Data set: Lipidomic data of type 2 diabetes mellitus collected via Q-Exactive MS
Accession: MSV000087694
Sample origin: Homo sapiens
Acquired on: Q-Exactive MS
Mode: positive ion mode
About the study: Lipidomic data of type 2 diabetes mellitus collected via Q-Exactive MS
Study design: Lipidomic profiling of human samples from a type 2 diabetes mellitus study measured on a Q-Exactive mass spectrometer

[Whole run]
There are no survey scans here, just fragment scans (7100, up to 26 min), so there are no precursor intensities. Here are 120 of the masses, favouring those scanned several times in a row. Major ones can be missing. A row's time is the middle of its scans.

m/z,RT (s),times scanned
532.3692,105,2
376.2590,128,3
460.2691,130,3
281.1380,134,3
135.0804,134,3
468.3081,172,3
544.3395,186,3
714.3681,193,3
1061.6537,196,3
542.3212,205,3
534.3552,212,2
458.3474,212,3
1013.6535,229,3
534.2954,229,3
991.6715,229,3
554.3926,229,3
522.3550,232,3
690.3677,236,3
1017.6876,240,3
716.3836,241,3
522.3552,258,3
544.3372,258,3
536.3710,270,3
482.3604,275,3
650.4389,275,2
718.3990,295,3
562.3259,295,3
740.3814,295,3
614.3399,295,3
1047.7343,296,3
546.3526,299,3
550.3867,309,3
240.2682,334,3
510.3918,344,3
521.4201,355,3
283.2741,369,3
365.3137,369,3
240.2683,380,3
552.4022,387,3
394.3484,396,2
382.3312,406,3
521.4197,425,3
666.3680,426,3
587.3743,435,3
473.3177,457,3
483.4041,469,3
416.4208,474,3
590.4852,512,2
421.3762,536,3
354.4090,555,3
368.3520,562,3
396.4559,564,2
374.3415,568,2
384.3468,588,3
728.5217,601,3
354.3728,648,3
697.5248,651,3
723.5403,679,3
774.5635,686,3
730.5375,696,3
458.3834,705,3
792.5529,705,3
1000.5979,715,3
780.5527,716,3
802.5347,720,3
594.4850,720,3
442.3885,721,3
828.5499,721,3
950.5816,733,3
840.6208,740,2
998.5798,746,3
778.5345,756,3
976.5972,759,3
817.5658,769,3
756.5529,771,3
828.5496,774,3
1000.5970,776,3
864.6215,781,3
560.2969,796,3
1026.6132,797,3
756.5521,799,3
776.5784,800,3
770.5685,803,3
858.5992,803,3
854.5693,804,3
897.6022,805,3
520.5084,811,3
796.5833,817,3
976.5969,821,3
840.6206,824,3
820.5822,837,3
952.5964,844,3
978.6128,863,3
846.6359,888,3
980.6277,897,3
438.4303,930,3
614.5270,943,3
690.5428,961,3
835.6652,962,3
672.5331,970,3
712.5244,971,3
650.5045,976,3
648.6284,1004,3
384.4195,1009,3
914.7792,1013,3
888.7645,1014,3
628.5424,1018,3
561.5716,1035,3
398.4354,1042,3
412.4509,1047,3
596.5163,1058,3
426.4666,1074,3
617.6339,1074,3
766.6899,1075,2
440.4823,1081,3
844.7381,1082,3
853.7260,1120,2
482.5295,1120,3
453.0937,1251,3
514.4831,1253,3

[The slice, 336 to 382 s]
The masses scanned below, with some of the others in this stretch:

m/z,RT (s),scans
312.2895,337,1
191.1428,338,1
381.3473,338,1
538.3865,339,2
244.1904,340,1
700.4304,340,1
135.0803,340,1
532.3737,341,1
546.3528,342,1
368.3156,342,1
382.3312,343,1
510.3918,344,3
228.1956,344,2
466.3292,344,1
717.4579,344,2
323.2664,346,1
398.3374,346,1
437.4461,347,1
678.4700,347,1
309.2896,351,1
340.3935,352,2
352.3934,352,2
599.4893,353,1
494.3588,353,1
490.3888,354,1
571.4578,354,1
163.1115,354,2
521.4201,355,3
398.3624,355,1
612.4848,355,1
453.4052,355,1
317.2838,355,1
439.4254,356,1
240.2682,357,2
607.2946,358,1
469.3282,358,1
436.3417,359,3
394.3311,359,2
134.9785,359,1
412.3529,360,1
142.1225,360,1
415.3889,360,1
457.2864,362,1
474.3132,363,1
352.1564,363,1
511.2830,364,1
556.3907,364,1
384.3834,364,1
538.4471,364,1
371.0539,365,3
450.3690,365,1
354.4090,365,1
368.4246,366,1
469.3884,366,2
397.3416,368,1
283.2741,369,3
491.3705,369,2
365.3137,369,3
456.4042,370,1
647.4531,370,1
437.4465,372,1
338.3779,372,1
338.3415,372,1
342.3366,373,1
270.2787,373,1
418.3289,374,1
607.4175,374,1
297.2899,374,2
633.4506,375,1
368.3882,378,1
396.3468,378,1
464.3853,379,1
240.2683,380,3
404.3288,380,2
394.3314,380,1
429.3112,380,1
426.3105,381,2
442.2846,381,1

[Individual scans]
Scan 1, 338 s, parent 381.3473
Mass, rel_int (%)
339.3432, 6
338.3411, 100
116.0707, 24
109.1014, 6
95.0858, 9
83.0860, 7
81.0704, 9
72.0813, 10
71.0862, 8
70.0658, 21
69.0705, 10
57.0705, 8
Best ion formula, uncertain: C23H45N2O2+.

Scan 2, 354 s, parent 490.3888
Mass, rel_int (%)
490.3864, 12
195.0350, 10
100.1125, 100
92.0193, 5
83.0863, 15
Composition C30H52NO4+; not identified further. Confidence 0.99. Likely class: Steroids and steroid derivatives.
Assigned peaks:
  490.3864 precursor
  100.1125 C6H14N+
  83.0863 C6H11+

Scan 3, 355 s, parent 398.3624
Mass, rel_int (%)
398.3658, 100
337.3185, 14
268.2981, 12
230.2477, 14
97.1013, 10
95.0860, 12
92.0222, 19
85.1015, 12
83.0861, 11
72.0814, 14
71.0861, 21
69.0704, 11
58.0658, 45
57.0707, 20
Composition C24H48NO3+; not identified further. Confidence 0.99.
Assigned peaks:
  398.3658 precursor
  230.2477 C14H32NO+
  97.1013 C7H13+
  95.0860 C7H11+
  85.1015 C6H13+
  83.0861 C6H11+
  72.0814 C4H10N+
  71.0861 C5H11+
  69.0704 C5H9+
  58.0658 C3H8N+
  57.0707 C4H9+

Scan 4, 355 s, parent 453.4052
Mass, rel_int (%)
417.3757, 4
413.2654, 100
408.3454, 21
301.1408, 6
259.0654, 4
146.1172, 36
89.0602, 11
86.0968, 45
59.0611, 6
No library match. No confident formula. By mass alone: 89.0602 C4H9O2+, 86.0968 C5H12N+. Commonly read as 86.0968 (leucine or isoleucine immonium), though other structures fit.

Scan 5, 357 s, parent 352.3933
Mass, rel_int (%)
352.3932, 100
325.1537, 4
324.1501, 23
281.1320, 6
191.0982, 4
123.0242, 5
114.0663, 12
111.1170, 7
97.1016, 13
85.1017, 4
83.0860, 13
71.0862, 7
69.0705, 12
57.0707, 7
Best ion formula, uncertain: C24H50N+.

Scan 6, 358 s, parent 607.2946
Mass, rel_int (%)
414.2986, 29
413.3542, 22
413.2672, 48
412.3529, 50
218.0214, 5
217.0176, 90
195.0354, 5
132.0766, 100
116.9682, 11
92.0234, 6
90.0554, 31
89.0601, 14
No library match. No confident formula. By mass alone: 90.0554 C3H8NO2+, 89.0601 C4H9O2+.

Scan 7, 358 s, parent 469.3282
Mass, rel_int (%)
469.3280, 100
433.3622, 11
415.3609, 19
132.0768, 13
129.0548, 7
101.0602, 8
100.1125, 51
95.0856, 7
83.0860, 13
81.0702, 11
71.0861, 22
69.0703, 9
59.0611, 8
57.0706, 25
Best ion formula, uncertain: C28H46NaO4+. This ion alone may not settle the call. Confidence 0.64.
Assigned peaks:
  469.3280 precursor
  129.0548 C6H9O3+
  101.0602 C5H9O2+
  95.0856 C7H11+
  83.0860 C6H11+
  81.0702 C6H9+
  71.0861 C5H11+
  69.0703 C5H9+
  57.0706 C4H9+

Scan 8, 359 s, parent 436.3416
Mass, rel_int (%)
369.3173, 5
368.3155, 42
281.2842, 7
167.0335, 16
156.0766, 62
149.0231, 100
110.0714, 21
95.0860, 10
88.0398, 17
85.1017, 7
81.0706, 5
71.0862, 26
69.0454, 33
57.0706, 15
Best ion formula, uncertain: C26H46NO4+. Confidence 0.85. Likely class: Benzene and substituted derivatives.
Assigned peaks:
  281.2842 C19H37O+
  167.0335 C8H7O4+
  149.0231 C8H5O3+
  95.0860 C7H11+
  85.1017 C6H13+
  81.0706 C6H9+
  71.0862 C5H11+
  57.0706 C4H9+
Ranked candidates for C26H42O4 [M+NH4]+:
  Diisononyl phthalate, CC(C)CCCCCCOC(=O)c1ccccc1C(=O)OCCCCCCC(C)C 26%
  Dinonyl phthalate, CCCCCCCCCOC(=O)c1ccccc1C(=O)OCCCCCCCCC 4%
  2-(16-methylheptadecoxycarbonyl)benzoic acid, CC(C)CCCCCCCCCCCCCCCOC(=O)c1ccccc1C(=O)O 3%
  Octyl decyl phthalate, CCCCCCCCCCOC(=O)c1ccccc1C(=O)OCCCCCCCC 3%
  other 64%

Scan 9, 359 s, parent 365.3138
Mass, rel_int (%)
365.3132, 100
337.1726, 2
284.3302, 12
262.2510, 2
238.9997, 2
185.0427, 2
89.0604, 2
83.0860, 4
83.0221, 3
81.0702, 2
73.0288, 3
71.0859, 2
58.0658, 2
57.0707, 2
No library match. No confident formula. By mass alone: 89.0604 C4H9O2+, 83.0860 C6H11+, 81.0702 C6H9+, 73.0288 C3H5O2+, 71.0859 C5H11+, 58.0658 C3H8N+. Commonly read as 89.0604 (polyethylene glycol unit), though other structures fit.

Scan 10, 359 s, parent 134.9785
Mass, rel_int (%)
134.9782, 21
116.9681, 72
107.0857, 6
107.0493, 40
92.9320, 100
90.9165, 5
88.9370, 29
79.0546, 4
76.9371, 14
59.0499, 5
Reads as inorganic or metal-containing ion. Confidence 0.80.

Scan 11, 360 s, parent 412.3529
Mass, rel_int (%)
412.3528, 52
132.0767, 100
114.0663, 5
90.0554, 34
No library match. Ranked ion formulas (unconfirmed): C23H46N3O3+ 0.84. If right, neutral C23H45N3O3, [M+H]+. Assuming C23H46N3O3+: assigned product ions: 132.0767 C4H10N3O2+, 114.0663 C4H8N3O+, 90.0554 C3H8NO2+.

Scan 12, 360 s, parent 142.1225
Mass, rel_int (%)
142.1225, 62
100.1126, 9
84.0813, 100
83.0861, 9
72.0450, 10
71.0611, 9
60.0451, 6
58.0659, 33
Likely formula C8H15NO ([M+H]+, ion C8H16NO+). Confidence 0.71.
Assigned peaks:
  142.1225 precursor
  100.1126 C6H14N+
  84.0813 C5H10N+
  83.0861 C6H11+
  72.0450 C3H6NO+
  60.0451 C2H6NO+
  58.0659 C3H8N+

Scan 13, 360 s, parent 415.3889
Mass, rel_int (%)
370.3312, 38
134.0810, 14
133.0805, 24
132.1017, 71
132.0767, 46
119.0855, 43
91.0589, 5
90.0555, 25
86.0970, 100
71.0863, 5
Tentatively 4-methyl-2-(octadecanoylamino)pentanoic acid, CCCCCCCCCCCCCCCCCC(=O)NC(CC(C)C)C(=O)O or a related isomer (C24H47NO3, [M+NH4]+). Confidence 0.53. Likely class: Carboxylic acids and derivatives.
Assigned peaks:
  132.1017 C6H14NO2+
  119.0855 C9H11+
  90.0555 C3H8NO2+
  86.0970 C5H12N+
  71.0863 C5H11+

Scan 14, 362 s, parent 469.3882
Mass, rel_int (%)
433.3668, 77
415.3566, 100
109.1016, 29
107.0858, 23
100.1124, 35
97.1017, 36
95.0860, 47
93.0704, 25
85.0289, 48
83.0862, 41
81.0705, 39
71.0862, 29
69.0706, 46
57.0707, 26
Best ion formula, uncertain: C28H53O5+. A better scan would help confirm this. Confidence 0.69.
Assigned peaks:
  109.1016 C8H13+
  107.0858 C8H11+
  97.1017 C7H13+
  95.0860 C7H11+
  93.0704 C7H9+
  85.0289 C4H5O2+
  83.0862 C6H11+
  81.0705 C6H9+
  71.0862 C5H11+
  69.0706 C5H9+
  57.0707 C4H9+

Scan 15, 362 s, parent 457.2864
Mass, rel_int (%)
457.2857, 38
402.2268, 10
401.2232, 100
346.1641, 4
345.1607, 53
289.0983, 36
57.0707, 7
Likely formula C28H41O3P ([M+H]+, ion C28H42O3P+).

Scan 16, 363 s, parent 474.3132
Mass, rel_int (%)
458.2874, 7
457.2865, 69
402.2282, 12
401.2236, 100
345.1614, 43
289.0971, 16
Comes out with scan 15, and the two masses fit one molecule, C28H41O3P, as [M+H]+ there and [M+NH4]+ here. So this ion is probably C28H45NO3P+.
Assigned peaks:
  457.2865 C28H42O3P+
  401.2236 C24H34O3P+
  345.1614 C20H26O3P+

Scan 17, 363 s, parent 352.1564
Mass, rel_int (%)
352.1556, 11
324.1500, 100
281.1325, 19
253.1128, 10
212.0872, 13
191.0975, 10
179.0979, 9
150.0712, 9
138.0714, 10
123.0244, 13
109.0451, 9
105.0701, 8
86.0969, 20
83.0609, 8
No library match. No confident formula. By mass alone: 105.0701 C8H9+, 86.0969 C5H12N+, 83.0609 C4H7N2+. Commonly read as 86.0969 (leucine or isoleucine immonium), though other structures fit.

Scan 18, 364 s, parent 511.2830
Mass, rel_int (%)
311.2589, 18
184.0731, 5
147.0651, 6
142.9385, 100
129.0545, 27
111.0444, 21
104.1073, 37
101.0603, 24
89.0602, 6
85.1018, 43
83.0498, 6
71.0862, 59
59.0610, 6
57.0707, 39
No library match. No confident formula. By mass alone: 129.0545 C6H9O3+, 111.0444 C6H7O2+, 104.1073 C5H14NO+, 101.0603 C5H9O2+, 89.0602 C4H9O2+, 85.1018 C6H13+, 83.0498 C5H7O+, 71.0862 C5H11+, 59.0610 C2H7N2+. Commonly read as 104.1073 (choline), though other structures fit.

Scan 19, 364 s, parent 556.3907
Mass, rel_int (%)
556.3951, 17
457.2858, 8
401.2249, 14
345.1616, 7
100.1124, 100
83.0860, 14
Best ion formula, uncertain: C34H55NO3P+. Confidence 0.63.
Assigned peaks:
  556.3951 precursor
  401.2249 C24H34O3P+
  345.1616 C20H26O3P+
  100.1124 C6H14N+
  83.0860 C6H11+
Ranked candidates for C34H54NO3P [M+H]+:
  CC(C)(C)c1cc(C(C)(C)C)c2op(OCCCCCCN)oc3c(C(C)(C)C)cc(C(C)(C)C)cc3c2c1 24%
  other 76%

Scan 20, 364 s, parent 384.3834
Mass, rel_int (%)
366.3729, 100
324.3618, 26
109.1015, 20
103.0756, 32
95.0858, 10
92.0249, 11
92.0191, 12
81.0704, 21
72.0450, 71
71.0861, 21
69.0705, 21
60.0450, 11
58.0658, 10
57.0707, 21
Likely formula C24H49NO2 ([M+H]+, ion C24H50NO2+). Confidence 0.74.
Assigned peaks:
  366.3729 C24H48NO+
  109.1015 C8H13+
  103.0756 C5H11O2+
  95.0858 C7H11+
  81.0704 C6H9+
  72.0450 C3H6NO+
  71.0861 C5H11+
  69.0705 C5H9+
  60.0450 C2H6NO+
  58.0658 C3H8N+
  57.0707 C4H9+

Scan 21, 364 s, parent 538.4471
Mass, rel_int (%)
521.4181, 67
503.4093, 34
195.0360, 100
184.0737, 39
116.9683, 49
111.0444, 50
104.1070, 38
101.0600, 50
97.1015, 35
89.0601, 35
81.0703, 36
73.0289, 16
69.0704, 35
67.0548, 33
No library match. No confident formula. By mass alone: 111.0444 C6H7O2+, 104.1070 C5H14NO+, 101.0600 C5H9O2+, 97.1015 C7H13+, 89.0601 C4H9O2+, 81.0703 C6H9+, 73.0289 C3H5O2+, 69.0704 C5H9+, 67.0548 C5H7+. Commonly read as 104.1070 (choline), 89.0601 (polyethylene glycol unit), though other structures fit.

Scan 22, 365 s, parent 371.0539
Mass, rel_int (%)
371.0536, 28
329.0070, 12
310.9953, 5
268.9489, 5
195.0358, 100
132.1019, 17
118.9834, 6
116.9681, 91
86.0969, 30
Reads as metal adduct ion. Confidence 0.78.

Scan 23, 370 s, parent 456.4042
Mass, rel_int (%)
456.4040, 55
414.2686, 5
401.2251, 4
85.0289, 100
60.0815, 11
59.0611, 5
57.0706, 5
Composition C27H54NO4+; not identified further. Confidence 1.00. Likely class: Fatty Acyls.
Assigned peaks:
  456.4040 precursor
  85.0289 C4H5O2+
  60.0815 C3H10N+
  57.0706 C4H9+

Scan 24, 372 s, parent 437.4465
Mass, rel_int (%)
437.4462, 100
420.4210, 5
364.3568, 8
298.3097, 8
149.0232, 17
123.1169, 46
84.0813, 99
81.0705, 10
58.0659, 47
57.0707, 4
Likely formula C28H56N2O ([M+H]+, ion C28H57N2O+). Confidence 0.98.
Assigned peaks:
  437.4462 precursor
  420.4210 C28H54NO+
  123.1169 C9H15+
  84.0813 C5H10N+
  81.0705 C6H9+
  58.0659 C3H8N+
  57.0707 C4H9+
Ranked candidates for C28H56N2O [M+H]+:
  CCCCCCCCCCCCCCCCCCC(=O)NC1CC(C)(C)NC(C)(C)C1 (in silico) 19%
  other 81%

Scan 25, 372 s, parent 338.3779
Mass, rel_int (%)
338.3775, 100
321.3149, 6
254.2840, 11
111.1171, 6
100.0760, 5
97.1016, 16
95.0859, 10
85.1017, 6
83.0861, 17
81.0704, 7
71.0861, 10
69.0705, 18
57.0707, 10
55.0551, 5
Composition C23H48N+; not identified further. Possibly formed in the source. Confidence 0.92.
Assigned peaks:
  338.3775 precursor
  254.2840 C17H36N+
  111.1171 C8H15+
  97.1016 C7H13+
  95.0859 C7H11+
  85.1017 C6H13+
  83.0861 C6H11+
  81.0704 C6H9+
  71.0861 C5H11+
  69.0705 C5H9+
  57.0707 C4H9+
  55.0551 C4H7+

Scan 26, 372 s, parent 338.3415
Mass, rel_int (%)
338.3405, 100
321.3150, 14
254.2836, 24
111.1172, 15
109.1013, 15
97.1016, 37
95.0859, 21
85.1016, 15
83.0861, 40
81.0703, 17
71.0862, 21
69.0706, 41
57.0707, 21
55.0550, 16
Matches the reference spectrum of FA 22:1 amide: C22H43NO, ion [M+H]+. Class: fatty acid amide.
Assigned peaks:
  338.3405 precursor
  321.3150 C22H41O+
  111.1172 C8H15+
  109.1013 C8H13+
  97.1016 C7H13+
  95.0859 C7H11+
  85.1016 C6H13+
  83.0861 C6H11+
  81.0703 C6H9+
  71.0862 C5H11+
  69.0706 C5H9+
  57.0707 C4H9+
  55.0550 C4H7+

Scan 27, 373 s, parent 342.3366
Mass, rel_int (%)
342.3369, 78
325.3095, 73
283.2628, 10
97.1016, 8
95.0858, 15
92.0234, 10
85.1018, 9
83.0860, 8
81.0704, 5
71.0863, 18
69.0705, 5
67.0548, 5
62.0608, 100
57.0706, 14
Lipid: NAE 19:0 (C21H43NO2, [M+H]+).
Assigned peaks:
  342.3369 precursor
  97.1016 C7H13+
  95.0858 C7H11+
  85.1018 C6H13+
  83.0860 C6H11+
  81.0704 C6H9+
  71.0863 C5H11+
  69.0705 C5H9+
  67.0548 C5H7+
  62.0608 C2H8NO+
  57.0706 C4H9+

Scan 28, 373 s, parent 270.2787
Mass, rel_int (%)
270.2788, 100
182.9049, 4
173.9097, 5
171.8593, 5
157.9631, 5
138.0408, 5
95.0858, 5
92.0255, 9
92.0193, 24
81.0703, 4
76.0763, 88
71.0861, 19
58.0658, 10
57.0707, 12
Likely formula C17H35NO ([M+H]+, ion C17H36NO+). Confidence 0.75.
Assigned peaks:
  270.2788 precursor
  95.0858 C7H11+
  81.0703 C6H9+
  76.0763 C3H10NO+
  71.0861 C5H11+
  58.0658 C3H8N+
  57.0707 C4H9+

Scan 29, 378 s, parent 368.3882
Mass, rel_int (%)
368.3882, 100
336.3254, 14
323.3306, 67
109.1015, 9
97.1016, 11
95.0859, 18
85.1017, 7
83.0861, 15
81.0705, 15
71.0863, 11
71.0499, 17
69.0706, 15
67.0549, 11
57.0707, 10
Composition C24H50NO+; not identified further. Confidence 0.92.
Assigned peaks:
  368.3882 precursor
  323.3306 C22H43O+
  109.1015 C8H13+
  97.1016 C7H13+
  95.0859 C7H11+
  85.1017 C6H13+
  83.0861 C6H11+
  81.0705 C6H9+
  71.0863 C5H11+
  71.0499 C4H7O+
  69.0706 C5H9+
  67.0549 C5H7+
  57.0707 C4H9+

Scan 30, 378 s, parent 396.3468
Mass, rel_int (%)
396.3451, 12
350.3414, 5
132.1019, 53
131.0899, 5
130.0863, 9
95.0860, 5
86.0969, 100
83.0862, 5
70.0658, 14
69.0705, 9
Likely formula C24H45NO3 ([M+H]+, ion C24H46NO3+). Confidence 0.95. Likely class: Carboxylic acids and derivatives.
Assigned peaks:
  396.3451 precursor
  350.3414 C23H44NO+
  132.1019 C6H14NO2+
  130.0863 C6H12NO2+
  95.0860 C7H11+
  86.0969 C5H12N+
  83.0862 C6H11+
  70.0658 C4H8N+
  69.0705 C5H9+

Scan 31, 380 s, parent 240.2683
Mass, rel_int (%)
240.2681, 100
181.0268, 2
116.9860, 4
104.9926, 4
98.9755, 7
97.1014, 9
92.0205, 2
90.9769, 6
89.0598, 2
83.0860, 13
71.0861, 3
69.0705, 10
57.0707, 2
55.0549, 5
Composition C16H34N+; not identified further. Confidence 1.00.
Assigned peaks:
  240.2681 precursor
  97.1014 C7H13+
  83.0860 C6H11+
  71.0861 C5H11+
  69.0705 C5H9+
  57.0707 C4H9+
  55.0549 C4H7+

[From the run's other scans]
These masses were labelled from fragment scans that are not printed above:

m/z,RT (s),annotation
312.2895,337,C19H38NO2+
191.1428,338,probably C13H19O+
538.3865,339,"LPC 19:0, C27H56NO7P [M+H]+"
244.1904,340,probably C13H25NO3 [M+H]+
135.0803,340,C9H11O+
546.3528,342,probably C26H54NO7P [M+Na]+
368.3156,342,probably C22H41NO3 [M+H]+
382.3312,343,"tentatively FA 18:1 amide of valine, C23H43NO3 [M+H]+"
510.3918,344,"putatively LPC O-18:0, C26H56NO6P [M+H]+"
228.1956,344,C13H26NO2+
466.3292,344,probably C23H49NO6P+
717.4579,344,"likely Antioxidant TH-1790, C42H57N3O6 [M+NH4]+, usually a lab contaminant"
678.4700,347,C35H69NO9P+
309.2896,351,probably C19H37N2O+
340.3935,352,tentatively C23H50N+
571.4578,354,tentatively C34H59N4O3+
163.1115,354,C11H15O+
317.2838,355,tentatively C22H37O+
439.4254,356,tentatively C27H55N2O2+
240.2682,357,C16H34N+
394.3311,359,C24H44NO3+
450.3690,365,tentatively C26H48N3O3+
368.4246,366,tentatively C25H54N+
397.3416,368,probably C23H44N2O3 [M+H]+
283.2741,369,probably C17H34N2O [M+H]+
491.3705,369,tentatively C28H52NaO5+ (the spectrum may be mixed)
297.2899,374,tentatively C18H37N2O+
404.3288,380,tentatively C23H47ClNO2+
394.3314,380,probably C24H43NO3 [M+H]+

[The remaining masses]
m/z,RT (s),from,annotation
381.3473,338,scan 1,tentatively C23H45N2O2+
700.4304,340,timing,"probably [M+H]+ of the molecule that gives 717.4579 (likely Antioxidant TH-1790), usually a lab contaminant"
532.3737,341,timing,probably [M+Na]+ of the molecule that gives 510.3918 (putatively LPC O-18:0)
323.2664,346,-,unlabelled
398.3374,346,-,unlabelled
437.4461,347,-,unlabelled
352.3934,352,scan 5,tentatively C24H50N+
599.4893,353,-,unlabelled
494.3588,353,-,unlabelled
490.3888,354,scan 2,C30H52NO4+
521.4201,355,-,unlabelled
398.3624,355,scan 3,C24H48NO3+
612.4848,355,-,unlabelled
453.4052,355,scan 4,unlabelled
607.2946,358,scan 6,unlabelled
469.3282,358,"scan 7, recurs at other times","tentatively C28H46NaO4+ (perhaps background, or a peak's tail)"
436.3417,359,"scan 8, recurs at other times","tentatively C26H46NO4+ (perhaps background, or a peak's tail)"
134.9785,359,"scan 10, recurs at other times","probably an inorganic or metal-containing ion (perhaps background, or a peak's tail)"
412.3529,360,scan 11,unlabelled
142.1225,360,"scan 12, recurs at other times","probably C8H15NO [M+H]+ (perhaps background, or a peak's tail)"
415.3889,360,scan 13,"tentatively 4-methyl-2-(octadecanoylamino)pentanoic acid or an isomer, C24H47NO3 [M+NH4]+"
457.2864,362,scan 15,probably C28H41O3P [M+H]+
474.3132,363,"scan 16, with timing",probably [M+NH4]+ of the molecule that gives 457.2864 (C28H41O3P)
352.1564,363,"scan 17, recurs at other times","unlabelled (perhaps background, or a peak's tail)"
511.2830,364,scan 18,unlabelled
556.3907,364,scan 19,tentatively C34H55NO3P+
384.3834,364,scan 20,probably C24H49NO2 [M+H]+
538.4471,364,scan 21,unlabelled
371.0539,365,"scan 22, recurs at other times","probably a metal adduct ion (perhaps background, or a peak's tail)"
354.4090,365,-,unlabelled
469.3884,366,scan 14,tentatively C28H53O5+
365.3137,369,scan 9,unlabelled
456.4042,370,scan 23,C27H54NO4+
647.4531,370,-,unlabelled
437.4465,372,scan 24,probably C28H56N2O [M+H]+
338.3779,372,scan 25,C23H48N+
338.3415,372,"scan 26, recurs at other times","putatively FA 22:1 amide, C22H43NO [M+H]+, usually a lab contaminant (perhaps background, or a peak's tail)"
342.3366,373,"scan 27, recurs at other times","NAE 19:0, C21H43NO2 [M+H]+ (perhaps background, or a peak's tail)"
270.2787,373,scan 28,probably C17H35NO [M+H]+
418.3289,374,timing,probably [M+Na]+ of the molecule that gives 396.3468 (C24H45NO3)
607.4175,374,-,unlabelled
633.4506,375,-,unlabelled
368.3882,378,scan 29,C24H50NO+
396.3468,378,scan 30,probably C24H45NO3 [M+H]+
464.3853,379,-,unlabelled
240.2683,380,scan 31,C16H34N+
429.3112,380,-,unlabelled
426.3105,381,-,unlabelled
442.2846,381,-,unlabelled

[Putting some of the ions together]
- At 344 s, 2 masses probably come from one molecule, putatively LPC O-18:0 (C26H56NO6P): 510.3918 [M+H]+ and 532.3737 [M+Na]+.
- At 344 s, 2 masses probably come from one molecule, likely Antioxidant TH-1790 (C42H57N3O6), usually a lab contaminant: 717.4579 [M+NH4]+ and 700.4304 [M+H]+.
- At 362 s, 2 masses probably come from one molecule, C28H41O3P: 457.2864 [M+H]+ and 474.3132 [M+NH4]+.
- At 378 s, 2 masses probably come from one molecule, C24H45NO3: 396.3468 [M+H]+ and 418.3289 [M+Na]+.